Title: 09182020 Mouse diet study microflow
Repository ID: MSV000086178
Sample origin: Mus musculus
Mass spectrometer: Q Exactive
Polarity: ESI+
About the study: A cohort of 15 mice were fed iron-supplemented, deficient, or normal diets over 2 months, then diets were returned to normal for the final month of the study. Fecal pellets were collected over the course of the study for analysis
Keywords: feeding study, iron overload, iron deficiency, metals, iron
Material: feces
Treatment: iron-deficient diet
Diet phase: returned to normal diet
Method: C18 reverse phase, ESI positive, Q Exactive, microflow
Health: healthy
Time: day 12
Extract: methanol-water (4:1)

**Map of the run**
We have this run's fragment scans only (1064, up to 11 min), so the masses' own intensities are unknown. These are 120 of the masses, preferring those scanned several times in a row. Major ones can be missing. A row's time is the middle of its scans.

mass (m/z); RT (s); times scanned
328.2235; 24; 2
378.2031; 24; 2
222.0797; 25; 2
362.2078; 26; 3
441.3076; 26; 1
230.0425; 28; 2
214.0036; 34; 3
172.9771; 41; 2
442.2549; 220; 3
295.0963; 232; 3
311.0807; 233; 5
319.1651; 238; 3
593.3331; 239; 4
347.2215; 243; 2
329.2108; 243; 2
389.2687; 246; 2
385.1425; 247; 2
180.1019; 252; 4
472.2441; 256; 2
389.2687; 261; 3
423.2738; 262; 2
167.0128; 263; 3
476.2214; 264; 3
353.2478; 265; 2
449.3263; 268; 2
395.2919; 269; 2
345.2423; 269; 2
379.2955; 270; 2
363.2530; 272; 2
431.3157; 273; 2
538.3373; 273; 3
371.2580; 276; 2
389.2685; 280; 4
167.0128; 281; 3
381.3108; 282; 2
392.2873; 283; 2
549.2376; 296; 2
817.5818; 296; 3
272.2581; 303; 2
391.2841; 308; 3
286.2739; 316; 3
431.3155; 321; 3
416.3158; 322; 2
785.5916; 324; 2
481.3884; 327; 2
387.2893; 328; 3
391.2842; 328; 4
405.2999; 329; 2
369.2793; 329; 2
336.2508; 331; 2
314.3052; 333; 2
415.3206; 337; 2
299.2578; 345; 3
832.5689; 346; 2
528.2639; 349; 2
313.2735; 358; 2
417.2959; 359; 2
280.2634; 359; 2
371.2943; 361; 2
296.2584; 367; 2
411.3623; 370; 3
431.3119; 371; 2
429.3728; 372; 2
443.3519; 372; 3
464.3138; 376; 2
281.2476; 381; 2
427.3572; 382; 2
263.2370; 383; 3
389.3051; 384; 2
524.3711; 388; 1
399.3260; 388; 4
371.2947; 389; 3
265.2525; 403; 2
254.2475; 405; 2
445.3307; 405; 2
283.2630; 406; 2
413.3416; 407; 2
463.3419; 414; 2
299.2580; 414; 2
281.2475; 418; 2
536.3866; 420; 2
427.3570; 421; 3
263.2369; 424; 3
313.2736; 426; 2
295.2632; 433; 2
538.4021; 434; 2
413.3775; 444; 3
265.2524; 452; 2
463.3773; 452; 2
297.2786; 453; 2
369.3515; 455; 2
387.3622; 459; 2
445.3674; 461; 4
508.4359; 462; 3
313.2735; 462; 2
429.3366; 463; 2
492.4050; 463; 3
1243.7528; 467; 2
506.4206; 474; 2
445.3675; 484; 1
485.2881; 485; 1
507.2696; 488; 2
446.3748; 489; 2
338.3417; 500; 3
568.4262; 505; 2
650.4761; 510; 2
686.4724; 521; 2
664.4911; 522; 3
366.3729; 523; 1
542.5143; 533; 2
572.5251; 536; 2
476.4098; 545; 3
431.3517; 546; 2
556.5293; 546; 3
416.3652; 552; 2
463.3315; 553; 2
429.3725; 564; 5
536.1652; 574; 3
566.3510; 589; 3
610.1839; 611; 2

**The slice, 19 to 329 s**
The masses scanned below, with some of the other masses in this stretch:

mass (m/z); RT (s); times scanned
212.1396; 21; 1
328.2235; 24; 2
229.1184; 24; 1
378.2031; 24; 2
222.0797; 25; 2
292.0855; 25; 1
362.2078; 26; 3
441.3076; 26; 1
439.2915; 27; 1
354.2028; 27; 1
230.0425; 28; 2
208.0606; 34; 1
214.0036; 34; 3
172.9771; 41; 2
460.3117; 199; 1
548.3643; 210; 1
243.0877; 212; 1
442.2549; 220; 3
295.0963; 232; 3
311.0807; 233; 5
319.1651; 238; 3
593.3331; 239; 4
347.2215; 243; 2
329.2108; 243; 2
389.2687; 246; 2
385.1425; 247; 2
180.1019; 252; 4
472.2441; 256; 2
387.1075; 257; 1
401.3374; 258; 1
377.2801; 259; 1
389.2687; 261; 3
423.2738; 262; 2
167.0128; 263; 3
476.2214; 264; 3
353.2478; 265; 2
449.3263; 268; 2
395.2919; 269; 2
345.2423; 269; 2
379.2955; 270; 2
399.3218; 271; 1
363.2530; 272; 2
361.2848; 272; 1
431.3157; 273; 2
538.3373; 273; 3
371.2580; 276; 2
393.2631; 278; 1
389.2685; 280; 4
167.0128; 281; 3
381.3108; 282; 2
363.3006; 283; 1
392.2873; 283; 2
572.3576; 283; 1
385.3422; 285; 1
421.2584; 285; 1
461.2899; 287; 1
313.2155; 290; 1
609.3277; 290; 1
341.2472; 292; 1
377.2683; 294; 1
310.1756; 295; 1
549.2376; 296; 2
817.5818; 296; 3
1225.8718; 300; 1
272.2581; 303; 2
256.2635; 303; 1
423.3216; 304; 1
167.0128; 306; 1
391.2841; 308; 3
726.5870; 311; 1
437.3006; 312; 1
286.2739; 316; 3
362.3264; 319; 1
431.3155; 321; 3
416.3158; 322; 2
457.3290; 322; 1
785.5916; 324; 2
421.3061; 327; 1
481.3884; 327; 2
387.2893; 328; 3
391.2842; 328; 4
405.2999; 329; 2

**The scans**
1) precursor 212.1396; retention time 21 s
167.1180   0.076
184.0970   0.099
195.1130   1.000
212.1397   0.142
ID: The ion is C10H18N3O2+.
Possible structures for C10H17N3O2 [M+H]+ (probability):
- NCCCC1NC(=O)C2CCCN2C1=O 0.14
- other 0.86

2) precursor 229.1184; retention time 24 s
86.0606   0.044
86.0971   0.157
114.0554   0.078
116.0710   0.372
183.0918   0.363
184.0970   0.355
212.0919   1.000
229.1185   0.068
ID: Ion C10H17N2O4+, likely [M+H]+ of C10H16N2O4; structure open. Class: Carboxylic acids and derivatives.
Possible structures for C10H16N2O4 [M+H]+ (probability):
- NC(=O)CCCC(=O)N1CCCC1C(=O)O (in silico) 0.22
- CC(CC(N)=O)C(=O)N1CCCC1C(=O)O 0.05
- other 0.73

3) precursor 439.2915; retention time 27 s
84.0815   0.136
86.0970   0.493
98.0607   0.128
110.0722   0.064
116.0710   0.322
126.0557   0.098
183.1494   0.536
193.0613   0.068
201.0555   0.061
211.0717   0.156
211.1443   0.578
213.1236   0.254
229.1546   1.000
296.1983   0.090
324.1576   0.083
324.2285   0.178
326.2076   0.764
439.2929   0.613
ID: Ion C22H39N4O5+, likely [M+H]+ of C22H38N4O5; structure open. Class: Polypeptides.
Possible structures for C22H38N4O5 [M+H]+ (probability):
- CC(C)CC(N)C(=O)N1CCCC1C(=O)N1CCCC1C(=O)NC(CC(C)C)C(=O)O 0.13
- CCC(C)C(N)C(=O)N1CCCC1C(=O)N1CCCC1C(=O)NC(CC(C)C)C(=O)O (in silico) 0.06
- CCC(C)C(N)C(=O)N1CCCC1C(=O)N1CCCC1C(=O)NC(C(=O)O)C(C)CC (in silico) 0.05
- CCC(C)C(NC(=O)C1CCCN1C(=O)C1CCCN1C(=O)C(N)CC(C)C)C(=O)O (in silico) 0.04
- other 0.72

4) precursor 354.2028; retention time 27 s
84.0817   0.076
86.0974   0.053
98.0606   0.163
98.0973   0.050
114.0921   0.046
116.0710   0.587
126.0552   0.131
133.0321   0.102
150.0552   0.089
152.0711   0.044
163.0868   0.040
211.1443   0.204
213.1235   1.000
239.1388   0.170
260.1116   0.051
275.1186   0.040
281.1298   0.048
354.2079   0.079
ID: Ion C17H28N3O5+, likely [M+H]+ of C17H27N3O5; structure open.

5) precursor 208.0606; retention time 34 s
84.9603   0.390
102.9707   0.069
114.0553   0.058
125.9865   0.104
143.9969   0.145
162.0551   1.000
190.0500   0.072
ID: Ion C10H10NO4+, likely [M+H]+ of C10H9NO4; structure open. Class: Indoles and derivatives.
Possible structures for C10H9NO4 [M+H]+ (probability):
- 2-(6-hydroxy-2-oxo-1,3-dihydroindol-3-yl)acetic acid, O=C(O)CC1C(=O)Nc2cc(O)ccc21 0.09
- 2-(7-hydroxy-2-oxo-1,3-dihydroindol-3-yl)acetic acid, O=C(O)CC1C(=O)Nc2c(O)cccc21 0.06
- 2-(5-hydroxy-2-oxo-1,3-dihydroindol-3-yl)acetic acid, O=C(O)CC1C(=O)Nc2ccc(O)cc21 (in silico) 0.04
- 2-(5,6-dihydroxy-1H-indol-3-yl)acetic acid, O=C(O)Cc1c[nH]c2cc(O)c(O)cc12 0.03
- other 0.78

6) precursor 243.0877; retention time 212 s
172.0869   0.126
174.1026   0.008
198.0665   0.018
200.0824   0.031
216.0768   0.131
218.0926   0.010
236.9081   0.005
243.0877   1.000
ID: [M+H]+ of C12H10N4O2: lumichrome, Cc1cc2nc3[nH]c(=O)[nH]c(=O)c3nc2cc1C. Class: Pteridines and derivatives.
Possible structures for C12H10N4O2 [M+H]+ (probability):
- lumichrome, Cc1cc2nc3[nH]c(=O)[nH]c(=O)c3nc2cc1C 0.95
- other 0.05

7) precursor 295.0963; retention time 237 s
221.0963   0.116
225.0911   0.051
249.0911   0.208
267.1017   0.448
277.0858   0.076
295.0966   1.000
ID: The ion is C18H15O4+.

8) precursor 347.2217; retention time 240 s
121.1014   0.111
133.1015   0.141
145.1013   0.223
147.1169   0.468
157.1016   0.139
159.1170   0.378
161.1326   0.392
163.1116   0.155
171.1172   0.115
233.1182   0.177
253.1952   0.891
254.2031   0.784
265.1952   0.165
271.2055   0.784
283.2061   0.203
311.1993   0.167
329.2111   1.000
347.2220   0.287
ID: The ion is C21H31O4+. Class: Steroids and steroid derivatives.

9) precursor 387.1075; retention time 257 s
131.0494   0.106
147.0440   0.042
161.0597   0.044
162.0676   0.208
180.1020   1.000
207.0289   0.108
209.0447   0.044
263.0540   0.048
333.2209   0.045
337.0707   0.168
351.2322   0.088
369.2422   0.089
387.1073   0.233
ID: The ion is C20H19O8+. Some main peaks are unassigned, so the spectrum may be mixed.

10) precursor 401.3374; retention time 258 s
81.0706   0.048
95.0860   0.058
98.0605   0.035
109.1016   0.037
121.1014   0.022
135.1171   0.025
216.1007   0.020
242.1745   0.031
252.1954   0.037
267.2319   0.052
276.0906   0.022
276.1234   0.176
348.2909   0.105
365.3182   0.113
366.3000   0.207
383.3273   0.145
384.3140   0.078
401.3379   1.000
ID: Ion C22H45N2O4+, likely [M+H]+ of C22H44N2O4; structure open.

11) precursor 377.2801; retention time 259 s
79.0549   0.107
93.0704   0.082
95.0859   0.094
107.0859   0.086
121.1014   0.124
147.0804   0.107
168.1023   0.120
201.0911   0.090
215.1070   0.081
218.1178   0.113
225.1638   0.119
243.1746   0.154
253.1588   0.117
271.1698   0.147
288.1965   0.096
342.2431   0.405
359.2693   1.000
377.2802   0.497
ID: Ion C22H37N2O3+, likely [M+H]+ of C22H36N2O3; structure open.

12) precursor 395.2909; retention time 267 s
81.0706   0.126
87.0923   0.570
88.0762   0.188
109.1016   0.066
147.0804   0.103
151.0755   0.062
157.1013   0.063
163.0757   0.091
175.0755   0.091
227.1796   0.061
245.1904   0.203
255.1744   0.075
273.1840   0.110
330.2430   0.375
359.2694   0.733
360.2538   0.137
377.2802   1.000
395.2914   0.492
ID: The ion is C22H39N2O4+.

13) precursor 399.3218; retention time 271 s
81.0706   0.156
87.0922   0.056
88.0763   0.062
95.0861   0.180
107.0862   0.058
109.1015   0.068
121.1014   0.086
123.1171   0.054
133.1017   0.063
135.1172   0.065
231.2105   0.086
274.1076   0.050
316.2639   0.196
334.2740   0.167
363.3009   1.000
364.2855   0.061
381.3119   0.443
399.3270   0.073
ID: Ion C22H43N2O4+, likely [M+H]+ of C22H42N2O4; structure open.

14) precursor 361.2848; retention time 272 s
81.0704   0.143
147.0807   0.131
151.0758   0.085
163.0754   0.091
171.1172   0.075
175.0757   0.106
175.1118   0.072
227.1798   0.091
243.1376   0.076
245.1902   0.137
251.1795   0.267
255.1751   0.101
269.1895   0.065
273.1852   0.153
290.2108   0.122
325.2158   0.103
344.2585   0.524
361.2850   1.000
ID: Tentative composition C22H37N2O2+.

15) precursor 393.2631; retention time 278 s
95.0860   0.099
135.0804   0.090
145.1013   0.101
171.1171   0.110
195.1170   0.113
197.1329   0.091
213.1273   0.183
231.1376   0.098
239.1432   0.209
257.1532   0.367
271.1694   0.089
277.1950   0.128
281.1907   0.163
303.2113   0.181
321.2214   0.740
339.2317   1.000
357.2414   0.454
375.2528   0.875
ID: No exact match. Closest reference: 3-alpha-7-beta-12-keto, CC(CCC(=O)O)C1CCC2C3C(O)CC4CC(O)CCC4(C)C3CC(=O)C12C ([M+H]+ 407.2792), shifted by -14.0157 (-CH2). Ion C23H37O5+, neutral C23H36O5. The link is tentative.

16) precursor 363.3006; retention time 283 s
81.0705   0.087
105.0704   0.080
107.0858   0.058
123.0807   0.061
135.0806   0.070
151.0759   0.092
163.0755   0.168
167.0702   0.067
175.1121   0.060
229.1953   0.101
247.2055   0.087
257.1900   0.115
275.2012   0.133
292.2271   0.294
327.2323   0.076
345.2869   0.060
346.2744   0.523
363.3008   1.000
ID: The ion is C22H39N2O2+.

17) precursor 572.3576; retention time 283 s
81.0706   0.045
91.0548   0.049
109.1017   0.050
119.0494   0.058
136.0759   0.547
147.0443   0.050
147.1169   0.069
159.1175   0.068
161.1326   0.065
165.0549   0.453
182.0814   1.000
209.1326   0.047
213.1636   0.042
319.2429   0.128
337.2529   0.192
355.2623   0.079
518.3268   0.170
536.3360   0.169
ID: Ion C33H50NO7+, likely [M+H]+ of C33H49NO7; structure open.

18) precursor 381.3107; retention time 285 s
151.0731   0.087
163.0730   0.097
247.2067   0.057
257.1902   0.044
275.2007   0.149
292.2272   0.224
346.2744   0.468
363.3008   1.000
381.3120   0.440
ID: The ion is C22H41N2O3+. This scan alone may not settle the call.

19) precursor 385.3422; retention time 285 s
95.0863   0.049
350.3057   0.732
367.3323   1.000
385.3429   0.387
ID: Ion C22H45N2O3+, likely [M+H]+ of C22H44N2O3; structure open.

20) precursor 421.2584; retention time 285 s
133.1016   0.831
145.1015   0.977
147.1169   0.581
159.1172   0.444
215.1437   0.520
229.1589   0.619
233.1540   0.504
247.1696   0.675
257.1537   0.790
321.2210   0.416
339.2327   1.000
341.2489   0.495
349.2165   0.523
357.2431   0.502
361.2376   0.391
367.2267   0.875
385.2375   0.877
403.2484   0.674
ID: The ion is C24H37O6+.

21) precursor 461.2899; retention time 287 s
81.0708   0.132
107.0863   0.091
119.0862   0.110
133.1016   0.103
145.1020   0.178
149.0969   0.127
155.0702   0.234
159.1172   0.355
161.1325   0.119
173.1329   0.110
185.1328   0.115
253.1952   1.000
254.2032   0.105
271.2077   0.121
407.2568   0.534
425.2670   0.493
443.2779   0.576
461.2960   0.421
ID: The ion is C27H41O6+. Class: Steroids and steroid derivatives.

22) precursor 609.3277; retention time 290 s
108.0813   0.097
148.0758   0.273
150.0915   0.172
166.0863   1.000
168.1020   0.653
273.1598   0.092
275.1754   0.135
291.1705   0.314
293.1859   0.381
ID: The ion is C33H45N4O7+.

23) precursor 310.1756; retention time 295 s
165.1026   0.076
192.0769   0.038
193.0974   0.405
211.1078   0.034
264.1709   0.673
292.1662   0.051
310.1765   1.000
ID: Ion C15H24N3O4+, likely [M+H]+ of C15H23N3O4; structure open.

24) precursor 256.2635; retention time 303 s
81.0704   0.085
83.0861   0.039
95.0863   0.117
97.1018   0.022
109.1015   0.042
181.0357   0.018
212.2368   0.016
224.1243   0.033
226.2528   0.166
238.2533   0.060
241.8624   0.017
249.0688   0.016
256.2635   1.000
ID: The ion is C16H34NO+.

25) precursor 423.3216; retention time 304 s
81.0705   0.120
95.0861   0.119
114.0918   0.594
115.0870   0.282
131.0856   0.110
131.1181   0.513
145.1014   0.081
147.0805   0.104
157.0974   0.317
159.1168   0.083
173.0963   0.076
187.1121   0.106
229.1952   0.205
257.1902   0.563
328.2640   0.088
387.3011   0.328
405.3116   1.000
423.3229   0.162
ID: Ion C24H43N2O4+, likely [M+H]+ of C24H42N2O4; structure open.

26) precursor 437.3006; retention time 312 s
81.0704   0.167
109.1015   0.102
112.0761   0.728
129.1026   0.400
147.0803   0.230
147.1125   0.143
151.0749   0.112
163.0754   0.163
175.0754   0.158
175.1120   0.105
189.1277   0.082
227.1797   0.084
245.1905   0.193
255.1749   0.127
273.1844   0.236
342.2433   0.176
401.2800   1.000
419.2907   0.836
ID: Tentative composition C24H41N2O5+.

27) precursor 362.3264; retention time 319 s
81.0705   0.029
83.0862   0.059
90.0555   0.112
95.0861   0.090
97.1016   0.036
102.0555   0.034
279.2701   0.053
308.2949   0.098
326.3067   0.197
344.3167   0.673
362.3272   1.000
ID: Ion C20H44NO4+, likely [M+H]+ of C20H43NO4; structure open.

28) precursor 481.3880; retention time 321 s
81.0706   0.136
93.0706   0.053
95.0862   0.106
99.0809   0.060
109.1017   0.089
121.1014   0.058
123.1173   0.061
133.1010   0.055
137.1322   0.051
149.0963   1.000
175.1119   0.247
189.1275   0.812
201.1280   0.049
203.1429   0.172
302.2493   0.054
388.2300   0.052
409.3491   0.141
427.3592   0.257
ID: Ion C29H53O5+, likely [M+H]+ of C29H52O5; structure open.

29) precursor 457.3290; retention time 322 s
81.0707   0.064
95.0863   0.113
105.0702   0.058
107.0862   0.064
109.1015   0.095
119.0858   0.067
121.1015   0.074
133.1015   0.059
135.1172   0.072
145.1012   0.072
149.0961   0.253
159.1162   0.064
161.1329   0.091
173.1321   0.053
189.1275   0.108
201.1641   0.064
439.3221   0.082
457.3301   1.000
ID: By mass alone: 161.1329 C12H17+, 149.0961 C10H13O+, 145.1012 C11H13+, 109.1015 C8H13+, 95.0863 C7H11+.

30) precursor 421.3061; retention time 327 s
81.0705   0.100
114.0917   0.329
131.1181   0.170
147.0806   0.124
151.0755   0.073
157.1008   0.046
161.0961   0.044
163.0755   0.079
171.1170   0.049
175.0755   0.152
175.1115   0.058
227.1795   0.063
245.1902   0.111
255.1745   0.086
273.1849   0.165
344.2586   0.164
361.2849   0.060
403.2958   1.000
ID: Ion C24H41N2O4+, likely [M+H]+ of C24H40N2O4; structure open.

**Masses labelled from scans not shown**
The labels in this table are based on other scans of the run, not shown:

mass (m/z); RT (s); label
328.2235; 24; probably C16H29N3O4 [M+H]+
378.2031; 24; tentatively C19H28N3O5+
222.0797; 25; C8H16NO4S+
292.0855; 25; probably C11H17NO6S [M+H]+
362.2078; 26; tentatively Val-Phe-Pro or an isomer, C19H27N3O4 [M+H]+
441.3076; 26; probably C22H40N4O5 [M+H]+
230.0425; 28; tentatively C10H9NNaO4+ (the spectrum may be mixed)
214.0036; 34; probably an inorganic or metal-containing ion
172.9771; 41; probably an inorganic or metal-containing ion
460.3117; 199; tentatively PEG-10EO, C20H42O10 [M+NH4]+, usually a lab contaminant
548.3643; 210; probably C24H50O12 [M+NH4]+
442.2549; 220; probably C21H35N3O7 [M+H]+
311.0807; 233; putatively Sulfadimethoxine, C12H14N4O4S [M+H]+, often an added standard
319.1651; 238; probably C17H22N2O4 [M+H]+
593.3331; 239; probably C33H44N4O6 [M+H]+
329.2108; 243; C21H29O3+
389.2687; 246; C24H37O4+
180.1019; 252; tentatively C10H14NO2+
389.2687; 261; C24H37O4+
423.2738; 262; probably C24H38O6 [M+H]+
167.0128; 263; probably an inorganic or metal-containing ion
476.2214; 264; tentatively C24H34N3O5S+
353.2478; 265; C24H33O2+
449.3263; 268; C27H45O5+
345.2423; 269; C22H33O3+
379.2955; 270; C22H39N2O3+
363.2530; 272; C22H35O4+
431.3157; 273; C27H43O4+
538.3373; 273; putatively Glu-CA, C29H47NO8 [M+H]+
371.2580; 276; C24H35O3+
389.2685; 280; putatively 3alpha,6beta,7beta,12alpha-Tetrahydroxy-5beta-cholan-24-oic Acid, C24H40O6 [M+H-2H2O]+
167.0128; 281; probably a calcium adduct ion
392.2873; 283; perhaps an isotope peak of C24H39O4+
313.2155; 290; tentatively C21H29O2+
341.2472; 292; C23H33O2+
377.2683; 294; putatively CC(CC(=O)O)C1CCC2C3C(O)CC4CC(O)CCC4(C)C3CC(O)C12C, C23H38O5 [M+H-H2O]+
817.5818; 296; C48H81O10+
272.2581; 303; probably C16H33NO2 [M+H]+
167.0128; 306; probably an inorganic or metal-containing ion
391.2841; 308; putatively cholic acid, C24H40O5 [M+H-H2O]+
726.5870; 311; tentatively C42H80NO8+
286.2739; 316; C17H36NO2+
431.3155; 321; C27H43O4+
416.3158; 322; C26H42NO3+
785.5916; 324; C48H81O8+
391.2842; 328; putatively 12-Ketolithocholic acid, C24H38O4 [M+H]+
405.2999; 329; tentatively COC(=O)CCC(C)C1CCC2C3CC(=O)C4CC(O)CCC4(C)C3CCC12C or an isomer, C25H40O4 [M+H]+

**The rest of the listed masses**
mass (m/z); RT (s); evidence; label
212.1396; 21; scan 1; C10H18N3O2+
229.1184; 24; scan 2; probably C10H16N2O4 [M+H]+
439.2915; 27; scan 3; probably C22H38N4O5 [M+H]+
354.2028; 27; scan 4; probably C17H27N3O5 [M+H]+
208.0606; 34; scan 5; probably C10H9NO4 [M+H]+
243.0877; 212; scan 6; lumichrome, C12H10N4O2 [M+H]+
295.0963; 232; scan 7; C18H15O4+
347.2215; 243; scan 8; C21H31O4+
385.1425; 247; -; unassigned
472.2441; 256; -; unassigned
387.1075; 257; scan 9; probably C20H19O8+ (the spectrum may be mixed)
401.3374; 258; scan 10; probably C22H44N2O4 [M+H]+
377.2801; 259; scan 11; probably C22H36N2O3 [M+H]+
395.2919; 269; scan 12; C22H39N2O4+
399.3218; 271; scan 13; probably C22H42N2O4 [M+H]+
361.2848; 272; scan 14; tentatively C22H37N2O2+
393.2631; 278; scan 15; probably C23H36O5 [M+H]+
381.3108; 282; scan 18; probably C22H41N2O3+
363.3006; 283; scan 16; C22H39N2O2+
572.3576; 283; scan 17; probably C33H49NO7 [M+H]+
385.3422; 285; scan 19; probably C22H44N2O3 [M+H]+
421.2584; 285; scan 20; C24H37O6+
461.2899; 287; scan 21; C27H41O6+
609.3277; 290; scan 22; C33H45N4O7+
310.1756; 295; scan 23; probably C15H23N3O4 [M+H]+
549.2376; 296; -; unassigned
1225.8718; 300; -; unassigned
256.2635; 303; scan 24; C16H34NO+
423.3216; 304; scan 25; probably C24H42N2O4 [M+H]+
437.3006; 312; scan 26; tentatively C24H41N2O5+
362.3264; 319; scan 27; probably C20H43NO4 [M+H]+
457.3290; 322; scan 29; unassigned
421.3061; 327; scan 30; probably C24H40N2O4 [M+H]+
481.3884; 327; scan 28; probably C29H52O5 [M+H]+
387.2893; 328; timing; probably [M+H-H2O]+ of the molecule that gives 405.2999 (C25H40O4)

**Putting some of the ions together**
- At 329 s, 2 masses probably come from one molecule, tentatively COC(=O)CCC(C)C1CCC2C3CC(=O)C4CC(O)CCC4(C)C3CCC12C or an isomer (C25H40O4): 405.2999 [M+H]+ and 387.2893 [M+H-H2O]+.